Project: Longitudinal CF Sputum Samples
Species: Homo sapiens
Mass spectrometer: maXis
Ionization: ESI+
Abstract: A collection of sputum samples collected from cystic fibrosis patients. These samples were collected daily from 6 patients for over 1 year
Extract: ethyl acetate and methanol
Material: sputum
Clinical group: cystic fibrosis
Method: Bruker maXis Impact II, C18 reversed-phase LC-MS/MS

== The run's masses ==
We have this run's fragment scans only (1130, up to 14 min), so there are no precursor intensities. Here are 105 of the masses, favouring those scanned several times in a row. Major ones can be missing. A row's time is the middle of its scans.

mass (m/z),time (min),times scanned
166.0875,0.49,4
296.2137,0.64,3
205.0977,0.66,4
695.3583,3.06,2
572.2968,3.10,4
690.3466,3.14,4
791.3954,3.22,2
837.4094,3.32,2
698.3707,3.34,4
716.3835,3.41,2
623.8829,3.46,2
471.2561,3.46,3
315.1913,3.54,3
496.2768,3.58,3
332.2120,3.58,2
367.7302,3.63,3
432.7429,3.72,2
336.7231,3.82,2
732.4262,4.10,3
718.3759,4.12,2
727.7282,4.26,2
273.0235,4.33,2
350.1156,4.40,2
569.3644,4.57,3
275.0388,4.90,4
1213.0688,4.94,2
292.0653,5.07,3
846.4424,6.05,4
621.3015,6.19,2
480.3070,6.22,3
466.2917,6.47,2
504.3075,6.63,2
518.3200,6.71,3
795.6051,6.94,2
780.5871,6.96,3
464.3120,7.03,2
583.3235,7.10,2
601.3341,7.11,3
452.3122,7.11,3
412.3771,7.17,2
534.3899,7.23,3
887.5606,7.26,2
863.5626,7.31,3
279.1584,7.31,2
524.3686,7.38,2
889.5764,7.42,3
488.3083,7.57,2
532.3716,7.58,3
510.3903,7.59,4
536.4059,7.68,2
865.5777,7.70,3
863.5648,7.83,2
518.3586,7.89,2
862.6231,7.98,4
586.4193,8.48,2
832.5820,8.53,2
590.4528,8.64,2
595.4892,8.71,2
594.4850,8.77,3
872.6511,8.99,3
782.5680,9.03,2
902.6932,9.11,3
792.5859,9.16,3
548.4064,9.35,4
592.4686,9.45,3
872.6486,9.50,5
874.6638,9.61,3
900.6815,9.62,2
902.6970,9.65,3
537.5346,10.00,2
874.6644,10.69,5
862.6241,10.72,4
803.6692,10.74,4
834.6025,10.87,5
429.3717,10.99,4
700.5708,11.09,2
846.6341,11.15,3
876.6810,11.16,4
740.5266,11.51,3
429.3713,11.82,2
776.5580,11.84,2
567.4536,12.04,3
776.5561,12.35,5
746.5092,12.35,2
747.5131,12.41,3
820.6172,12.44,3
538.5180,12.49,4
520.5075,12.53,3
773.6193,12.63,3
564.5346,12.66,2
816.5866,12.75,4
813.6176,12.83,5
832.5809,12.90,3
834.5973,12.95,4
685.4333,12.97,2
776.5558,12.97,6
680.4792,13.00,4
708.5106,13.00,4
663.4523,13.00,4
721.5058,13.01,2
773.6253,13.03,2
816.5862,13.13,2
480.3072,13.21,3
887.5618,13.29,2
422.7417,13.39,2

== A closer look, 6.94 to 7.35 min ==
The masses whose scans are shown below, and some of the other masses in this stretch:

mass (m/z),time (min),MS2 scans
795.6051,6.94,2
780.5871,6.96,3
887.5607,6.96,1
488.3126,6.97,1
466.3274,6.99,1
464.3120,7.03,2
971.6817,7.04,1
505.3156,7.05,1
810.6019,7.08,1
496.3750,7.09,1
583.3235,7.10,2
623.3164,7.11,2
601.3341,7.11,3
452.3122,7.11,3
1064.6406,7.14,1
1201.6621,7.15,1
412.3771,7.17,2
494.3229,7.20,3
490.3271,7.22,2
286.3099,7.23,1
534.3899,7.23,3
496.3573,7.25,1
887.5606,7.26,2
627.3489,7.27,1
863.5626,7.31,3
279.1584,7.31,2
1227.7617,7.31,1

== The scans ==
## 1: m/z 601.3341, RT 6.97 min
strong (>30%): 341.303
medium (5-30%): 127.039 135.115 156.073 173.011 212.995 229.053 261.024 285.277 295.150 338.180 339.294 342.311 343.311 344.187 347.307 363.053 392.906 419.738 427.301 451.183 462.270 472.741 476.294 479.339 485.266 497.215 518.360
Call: A weak lead: LPI 18:0, C27H53O12P, [M+H]+. Estimated probability 0.58.
Fragment ions: 485.266: C25H42O7P+ | 427.301: C24H43O6+ | 341.303: C21H41O3+ | 295.150: C16H23O5+ | 285.277: C18H37O2+ | 261.024: C9H9O9+ | 229.053: C6H13O9+ | 212.995: C8H6O5P+ | 127.039: C6H7O3+

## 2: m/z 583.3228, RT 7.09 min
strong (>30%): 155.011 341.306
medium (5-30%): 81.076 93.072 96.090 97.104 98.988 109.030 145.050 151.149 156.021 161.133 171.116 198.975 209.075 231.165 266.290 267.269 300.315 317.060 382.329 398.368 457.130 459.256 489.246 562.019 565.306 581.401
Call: Comes out with scan 1, and together they fit one molecule, C27H53O12P, as [M+H]+ there and [M+H-H2O]+ here. A weak lead: LPI 18:0, C27H53O12P, [M+H-H2O]+. Estimated probability 0.58.
Fragment ions: 489.246: C20H42O11P+ loss of C7H10 | 341.306: C21H41O3+ | 267.269: C18H35O+ | 171.116: C13H15+ | 161.133: C12H17+ | 155.011: C3H8O5P+ | 151.149: C11H19+ | 145.050: C6H9O4+ | 109.030: C6H5O2+

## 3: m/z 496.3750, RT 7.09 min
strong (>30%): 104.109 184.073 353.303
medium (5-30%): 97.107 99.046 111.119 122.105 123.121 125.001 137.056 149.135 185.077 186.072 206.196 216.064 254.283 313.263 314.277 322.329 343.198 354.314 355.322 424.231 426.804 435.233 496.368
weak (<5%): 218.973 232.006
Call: Composition C25H55NO6P+; not identified further. A better scan would help confirm this. Estimated probability 0.92.
Fragment ions: 355.322: C22H43O3+ | 353.303: C22H41O3+ | 254.283: C17H36N+

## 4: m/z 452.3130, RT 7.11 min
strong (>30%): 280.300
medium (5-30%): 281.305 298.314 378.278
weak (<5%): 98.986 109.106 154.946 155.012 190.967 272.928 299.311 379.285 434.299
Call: A weak lead: LPE O-17:1, C22H46NO6P, [M+H]+. Estimated probability 0.61.
Fragment ions: 434.299: C22H45NO5P+ loss of H2O | 378.278: C19H41NO4P+ loss of C3H6O2 | 280.300: C19H38N+ loss of C3H9O6P

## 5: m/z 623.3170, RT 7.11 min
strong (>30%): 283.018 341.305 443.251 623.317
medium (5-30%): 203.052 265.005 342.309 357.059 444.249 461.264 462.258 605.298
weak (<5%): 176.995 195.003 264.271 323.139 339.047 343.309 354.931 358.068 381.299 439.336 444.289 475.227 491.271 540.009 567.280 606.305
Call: Appears at about the same time as scan 1, and the two masses fit one molecule, C27H53O12P, as [M+H]+ there and [M+Na]+ here. A weak lead: LPI 18:0, C27H53O12P, [M+Na]+. Estimated probability 0.66.
Fragment ions: 623.317: C27H53NaO12P+ precursor | 491.271: C22H45NaO8P+ loss of C5H8O4 | 443.251: C21H41NaO6P+ loss of C6H12O6 | 357.059: C11H18O11P+ | 341.305: C21H41O3+ | 203.052: C6H12NaO6+

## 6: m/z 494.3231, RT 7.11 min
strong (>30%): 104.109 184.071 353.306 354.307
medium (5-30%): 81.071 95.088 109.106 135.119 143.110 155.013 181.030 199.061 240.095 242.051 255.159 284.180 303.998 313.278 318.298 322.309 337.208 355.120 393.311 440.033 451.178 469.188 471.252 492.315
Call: Ion formula probably C24H49NO7P+. Estimated probability 0.83.
Fragment ions: 393.311: C21H46O4P+ loss of C3H3NO3 | 353.306: C22H41O3+ loss of C2H8NO4P | 322.309: C21H40NO+ loss of C3H9O6P | 318.298: C18H40NO3+ loss of C6H9O4P | 255.159: C14H23O4+

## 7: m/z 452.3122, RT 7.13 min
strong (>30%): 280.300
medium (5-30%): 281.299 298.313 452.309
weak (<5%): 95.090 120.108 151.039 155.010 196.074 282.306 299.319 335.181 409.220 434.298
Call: A weak lead: LPE O-17:1, C22H46NO6P, [M+H]+. Estimated probability 0.61.
Fragment ions: 452.309: C22H47NO6P+ precursor | 434.298: C22H45NO5P+ loss of H2O | 280.300: C19H38N+ loss of C3H9O6P | 155.010: C3H8O5P+

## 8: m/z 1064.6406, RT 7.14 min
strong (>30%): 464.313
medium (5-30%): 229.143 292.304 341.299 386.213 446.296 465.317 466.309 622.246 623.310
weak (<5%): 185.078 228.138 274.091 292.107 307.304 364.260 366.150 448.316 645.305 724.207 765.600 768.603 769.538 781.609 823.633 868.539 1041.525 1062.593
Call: Ion formula probably C52H101KNO14P2+. This ion alone may not settle the call. Estimated probability 0.66.
Fragment ions: 229.143: C12H21O4+ | 228.138: C15H18NO+

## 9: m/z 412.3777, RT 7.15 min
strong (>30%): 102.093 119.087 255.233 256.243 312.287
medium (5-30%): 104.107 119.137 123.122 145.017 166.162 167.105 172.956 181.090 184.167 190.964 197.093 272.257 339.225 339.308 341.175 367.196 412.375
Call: Ion formula probably C25H50NO3+. Estimated probability 0.79.
Fragment ions: 412.375: C25H50NO3+ precursor | 312.287: C19H38NO2+ loss of C6H12O | 272.257: C16H34NO2+ loss of C9H16O | 255.233: C16H31O2+ loss of C9H19NO | 167.105: C10H15O2+ | 104.107: C5H14NO+

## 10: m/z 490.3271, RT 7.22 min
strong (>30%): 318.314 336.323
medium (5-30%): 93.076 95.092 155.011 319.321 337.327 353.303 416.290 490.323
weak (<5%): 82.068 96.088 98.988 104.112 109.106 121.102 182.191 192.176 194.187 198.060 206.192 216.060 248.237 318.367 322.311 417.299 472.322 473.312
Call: C25H49NO6P+; most likely C25H48NO6P as [M+H]+. No structure assigned. Estimated probability 0.83.
Possible structures for C25H48NO6P [M+H]+ (probability): 6% CCC=CCC=CCC=CCCCCCCCCCCNCCOP(=O)(O)OCC(O)CO (in silico) | 4% CCCCCCCCC=CCCCCCCCCC#COCC(O)COP(=O)(O)OCCN | 90% not listed
Fragment ions: 490.323: C25H49NO6P+ precursor | 416.290: C22H43NO4P+ loss of C3H6O2 | 353.303: C22H41O3+ loss of C3H8NO3P | 336.323: C22H42NO+ loss of C3H7O5P | 318.314: C22H40N+ loss of C3H9O6P

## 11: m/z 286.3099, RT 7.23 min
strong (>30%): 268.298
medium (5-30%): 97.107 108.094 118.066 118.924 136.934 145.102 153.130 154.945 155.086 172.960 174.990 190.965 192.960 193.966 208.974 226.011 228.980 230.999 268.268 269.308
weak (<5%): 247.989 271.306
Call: Probably SPB 18:0;O, C18H39NO, as [M+H]+. Estimated probability 0.77.
Fragment ions: 268.298: C18H38N+ loss of H2O

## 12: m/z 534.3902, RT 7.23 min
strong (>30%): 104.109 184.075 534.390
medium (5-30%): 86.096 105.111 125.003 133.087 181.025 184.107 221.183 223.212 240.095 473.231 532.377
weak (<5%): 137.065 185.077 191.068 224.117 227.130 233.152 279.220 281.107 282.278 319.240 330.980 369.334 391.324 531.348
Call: C28H57NO6P+; most likely C28H56NO6P as [M+H]+. No structure assigned. Estimated probability 0.90.
Fragment ions: 534.390: C28H57NO6P+ precursor | 369.334: C23H45O3+ loss of C5H12NO3P | 233.152: C15H21O2+ | 181.025: C5H10O5P+ | 86.096: C5H12N+

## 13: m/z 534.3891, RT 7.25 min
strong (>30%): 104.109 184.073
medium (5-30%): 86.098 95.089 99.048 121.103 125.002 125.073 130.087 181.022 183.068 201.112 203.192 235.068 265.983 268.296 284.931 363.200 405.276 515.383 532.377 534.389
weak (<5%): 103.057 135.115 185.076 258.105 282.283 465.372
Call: C28H57NO6P+; most likely C28H56NO6P as [M+H]+. No structure assigned. Estimated probability 0.89. Likely class: Glycerophospholipids.
Fragment ions: 534.389: C28H57NO6P+ precursor | 405.276: C21H42O5P+ loss of C7H15NO | 135.115: C10H15+ | 130.087: C6H12NO2+

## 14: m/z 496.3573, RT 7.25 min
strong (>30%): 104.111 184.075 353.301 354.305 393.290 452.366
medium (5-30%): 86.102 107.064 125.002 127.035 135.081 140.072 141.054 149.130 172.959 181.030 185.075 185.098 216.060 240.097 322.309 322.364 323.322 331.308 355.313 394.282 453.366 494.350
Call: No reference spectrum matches. No confident formula. Neutral losses: CO2 to 452.366.

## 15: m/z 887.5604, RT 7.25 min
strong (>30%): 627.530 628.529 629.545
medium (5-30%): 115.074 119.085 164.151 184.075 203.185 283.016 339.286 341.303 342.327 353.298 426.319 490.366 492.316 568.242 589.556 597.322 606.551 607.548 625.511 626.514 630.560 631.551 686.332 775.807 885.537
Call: C47H84O13P+; most likely C47H83O13P as [M+H]+. No structure assigned. Estimated probability 0.75.
Fragment ions: 607.548: C42H71O2+ | 589.556: C39H73O3+ | 341.303: C21H41O3+ | 339.286: C21H39O3+ | 283.016: C15H8O4P+ | 119.085: C9H11+ | 115.074: C6H11O2+

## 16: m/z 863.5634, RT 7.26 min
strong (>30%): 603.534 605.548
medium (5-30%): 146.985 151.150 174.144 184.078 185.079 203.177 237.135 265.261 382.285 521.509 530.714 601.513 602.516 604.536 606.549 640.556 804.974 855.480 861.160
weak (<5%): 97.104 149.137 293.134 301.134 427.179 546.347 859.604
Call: C45H84O13P+; most likely C45H83O13P as [M+H]+. No structure assigned. Estimated probability 0.75. Likely class: Glycerophospholipids.
Fragment ions: 605.548: C39H73O4+ | 603.534: C39H71O4+ | 521.509: C38H65+ | 293.134: C23H17+ | 237.135: C10H21O6+ | 203.177: C15H23+ | 185.079: C9H13O4+ | 146.985: C4H4O4P+

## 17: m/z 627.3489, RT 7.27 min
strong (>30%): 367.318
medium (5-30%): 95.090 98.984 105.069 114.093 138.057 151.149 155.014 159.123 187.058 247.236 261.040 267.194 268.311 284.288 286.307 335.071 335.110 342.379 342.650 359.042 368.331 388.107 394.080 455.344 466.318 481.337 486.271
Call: A weak lead: LPI 20:1, C29H55O12P, [M+H]+. Estimated probability 0.58.
Fragment ions: 481.337: C24H49O9+ loss of C5H7O3P | 367.318: C23H43O3+ | 267.194: C16H27O3+ | 261.040: C13H9O6+ | 151.149: C11H19+ | 105.069: C8H9+ | 98.984: H4O4P+

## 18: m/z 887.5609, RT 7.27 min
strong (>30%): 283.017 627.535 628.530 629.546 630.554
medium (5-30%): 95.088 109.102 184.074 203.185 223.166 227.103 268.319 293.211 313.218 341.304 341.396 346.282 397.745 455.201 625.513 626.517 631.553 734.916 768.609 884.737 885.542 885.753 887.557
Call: Probably PI 36:1, C45H85O13P, as [M+Na]+. Estimated probability 0.75.
Fragment ions: 887.557: C45H85NaO13P+ precursor | 341.304: C21H41O3+ | 313.218: C21H29O2+ | 223.166: C12H24NaO2+ | 109.102: C8H13+

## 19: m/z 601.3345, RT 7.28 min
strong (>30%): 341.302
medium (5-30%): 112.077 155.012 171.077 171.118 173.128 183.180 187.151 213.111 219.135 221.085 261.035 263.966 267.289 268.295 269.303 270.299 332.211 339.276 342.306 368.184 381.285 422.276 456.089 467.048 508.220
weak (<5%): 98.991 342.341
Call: A weak lead: LPI 18:0, C27H53O12P, [M+H]+. Estimated probability 0.58.
Fragment ions: 381.285: C19H41O7+ | 341.302: C21H41O3+ | 213.111: C11H17O4+ | 171.118: C13H15+ | 171.077: C5H16O4P+

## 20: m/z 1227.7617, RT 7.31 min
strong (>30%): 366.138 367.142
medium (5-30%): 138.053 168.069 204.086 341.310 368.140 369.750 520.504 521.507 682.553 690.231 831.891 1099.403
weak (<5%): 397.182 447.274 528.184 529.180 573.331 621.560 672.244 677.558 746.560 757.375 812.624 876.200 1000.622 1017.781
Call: Ion formula probably C60H111N2O23+. Estimated probability 0.58.
Possible structures for C60H110N2O23 [M+H]+ (probability): 13% Gb4Cer d18:1/16:0, CCCCCCCCCCCCCC=CC(O)C(COC1OC(CO)C(OC2OC(CO)C(OC3OC(CO)C(O)C(OC4OC(CO)C(O)C(O)C4NC(C)=O)C3O)C(O)C2O)C(O)C1O)NC(=O)CCCCCCCCCCCCCCC | 10% GA1 d18:1/16:0, CCCCCCCCCCCCCC=CC(O)C(COC1OC(CO)C(OC2OC(CO)C(OC3OC(CO)C(O)C(OC4OC(CO)C(O)C(O)C4O)C3NC(C)=O)C(O)C2O)C(O)C1O)NC(=O)CCCCCCCCCCCCCCC | 4% GA1 d20:1/14:0, CCCCCCCCCCCCCCCC=CC(O)C(COC1OC(CO)C(OC2OC(CO)C(OC3OC(CO)C(O)C(OC4OC(CO)C(O)C(O)C4O)C3NC(C)=O)C(O)C2O)C(O)C1O)NC(=O)CCCCCCCCCCCCC | 3% CCCCCCCCCCCCCC=CC(O)C(COC1OC(CO)C(OC2OC(CO)C(O)C(OC3OC(CO)C(OC4OC(CO)C(O)C(O)C4O)C(O)C3NC(C)=O)C2O)C(O)C1O)NC(=O)CCCCCCCCCCCCCCC | 70% not listed
Fragment ions: 1000.622: C45H94NO22+ | 812.624: C46H86NO10+ | 366.138: C14H24NO10+ | 204.086: C8H14NO5+ | 138.053: C7H8NO2+

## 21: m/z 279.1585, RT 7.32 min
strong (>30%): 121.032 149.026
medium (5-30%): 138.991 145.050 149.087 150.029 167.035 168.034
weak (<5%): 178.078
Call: C16H23O4+; most likely C16H22O4 as [M+H]+. No structure assigned. Much of the strong signal is not assigned to this ion.

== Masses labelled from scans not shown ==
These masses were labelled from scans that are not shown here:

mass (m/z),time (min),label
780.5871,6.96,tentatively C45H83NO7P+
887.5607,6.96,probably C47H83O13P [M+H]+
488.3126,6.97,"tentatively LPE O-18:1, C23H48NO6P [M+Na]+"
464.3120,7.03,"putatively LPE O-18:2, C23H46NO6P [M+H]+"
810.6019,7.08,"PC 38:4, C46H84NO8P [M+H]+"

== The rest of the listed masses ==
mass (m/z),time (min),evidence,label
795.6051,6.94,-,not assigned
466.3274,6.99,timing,probably [M+H]+ of the molecule that gives 488.3126 (tentatively LPE O-18:1)
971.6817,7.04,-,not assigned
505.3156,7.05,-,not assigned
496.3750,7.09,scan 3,probably C25H55NO6P+
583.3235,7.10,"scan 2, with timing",probably [M+H-H2O]+ of the molecule that gives 601.3341 (tentatively LPI 18:0)
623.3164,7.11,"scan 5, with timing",probably [M+Na]+ of the molecule that gives 601.3341 (tentatively LPI 18:0)
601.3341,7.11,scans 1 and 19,"tentatively LPI 18:0, C27H53O12P [M+H]+"
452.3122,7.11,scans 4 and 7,"tentatively LPE O-17:1, C22H46NO6P [M+H]+"
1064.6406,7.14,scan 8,tentatively C52H101KNO14P2+
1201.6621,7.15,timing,probably [2M+H]+ of the molecule that gives 601.3341 (tentatively LPI 18:0)
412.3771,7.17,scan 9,tentatively C25H50NO3+
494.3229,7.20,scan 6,tentatively C24H49NO7P+
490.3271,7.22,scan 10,probably C25H48NO6P [M+H]+
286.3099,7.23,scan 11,"likely SPB 18:0;O, C18H39NO [M+H]+"
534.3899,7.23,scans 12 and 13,probably C28H56NO6P [M+H]+
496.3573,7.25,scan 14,not assigned
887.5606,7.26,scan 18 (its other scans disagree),"likely PI 36:1, C45H85O13P [M+Na]+"
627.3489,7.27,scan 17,"tentatively LPI 20:1, C29H55O12P [M+H]+"
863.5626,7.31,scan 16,probably C45H83O13P [M+H]+
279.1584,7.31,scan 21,probably C16H22O4 [M+H]+ (the spectrum may be mixed)
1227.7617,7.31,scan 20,tentatively C60H111N2O23+

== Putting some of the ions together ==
- At 6.97 min, 2 masses probably come from one molecule, tentatively LPE O-18:1 (C23H48NO6P): 488.3126 [M+Na]+ and 466.3274 [M+H]+.
- At 7.11 min, 4 masses probably come from one molecule, tentatively LPI 18:0 (C27H53O12P): 601.3341 [M+H]+, 623.3164 [M+Na]+, 583.3235 [M+H-H2O]+ and 1201.6621 [2M+H]+.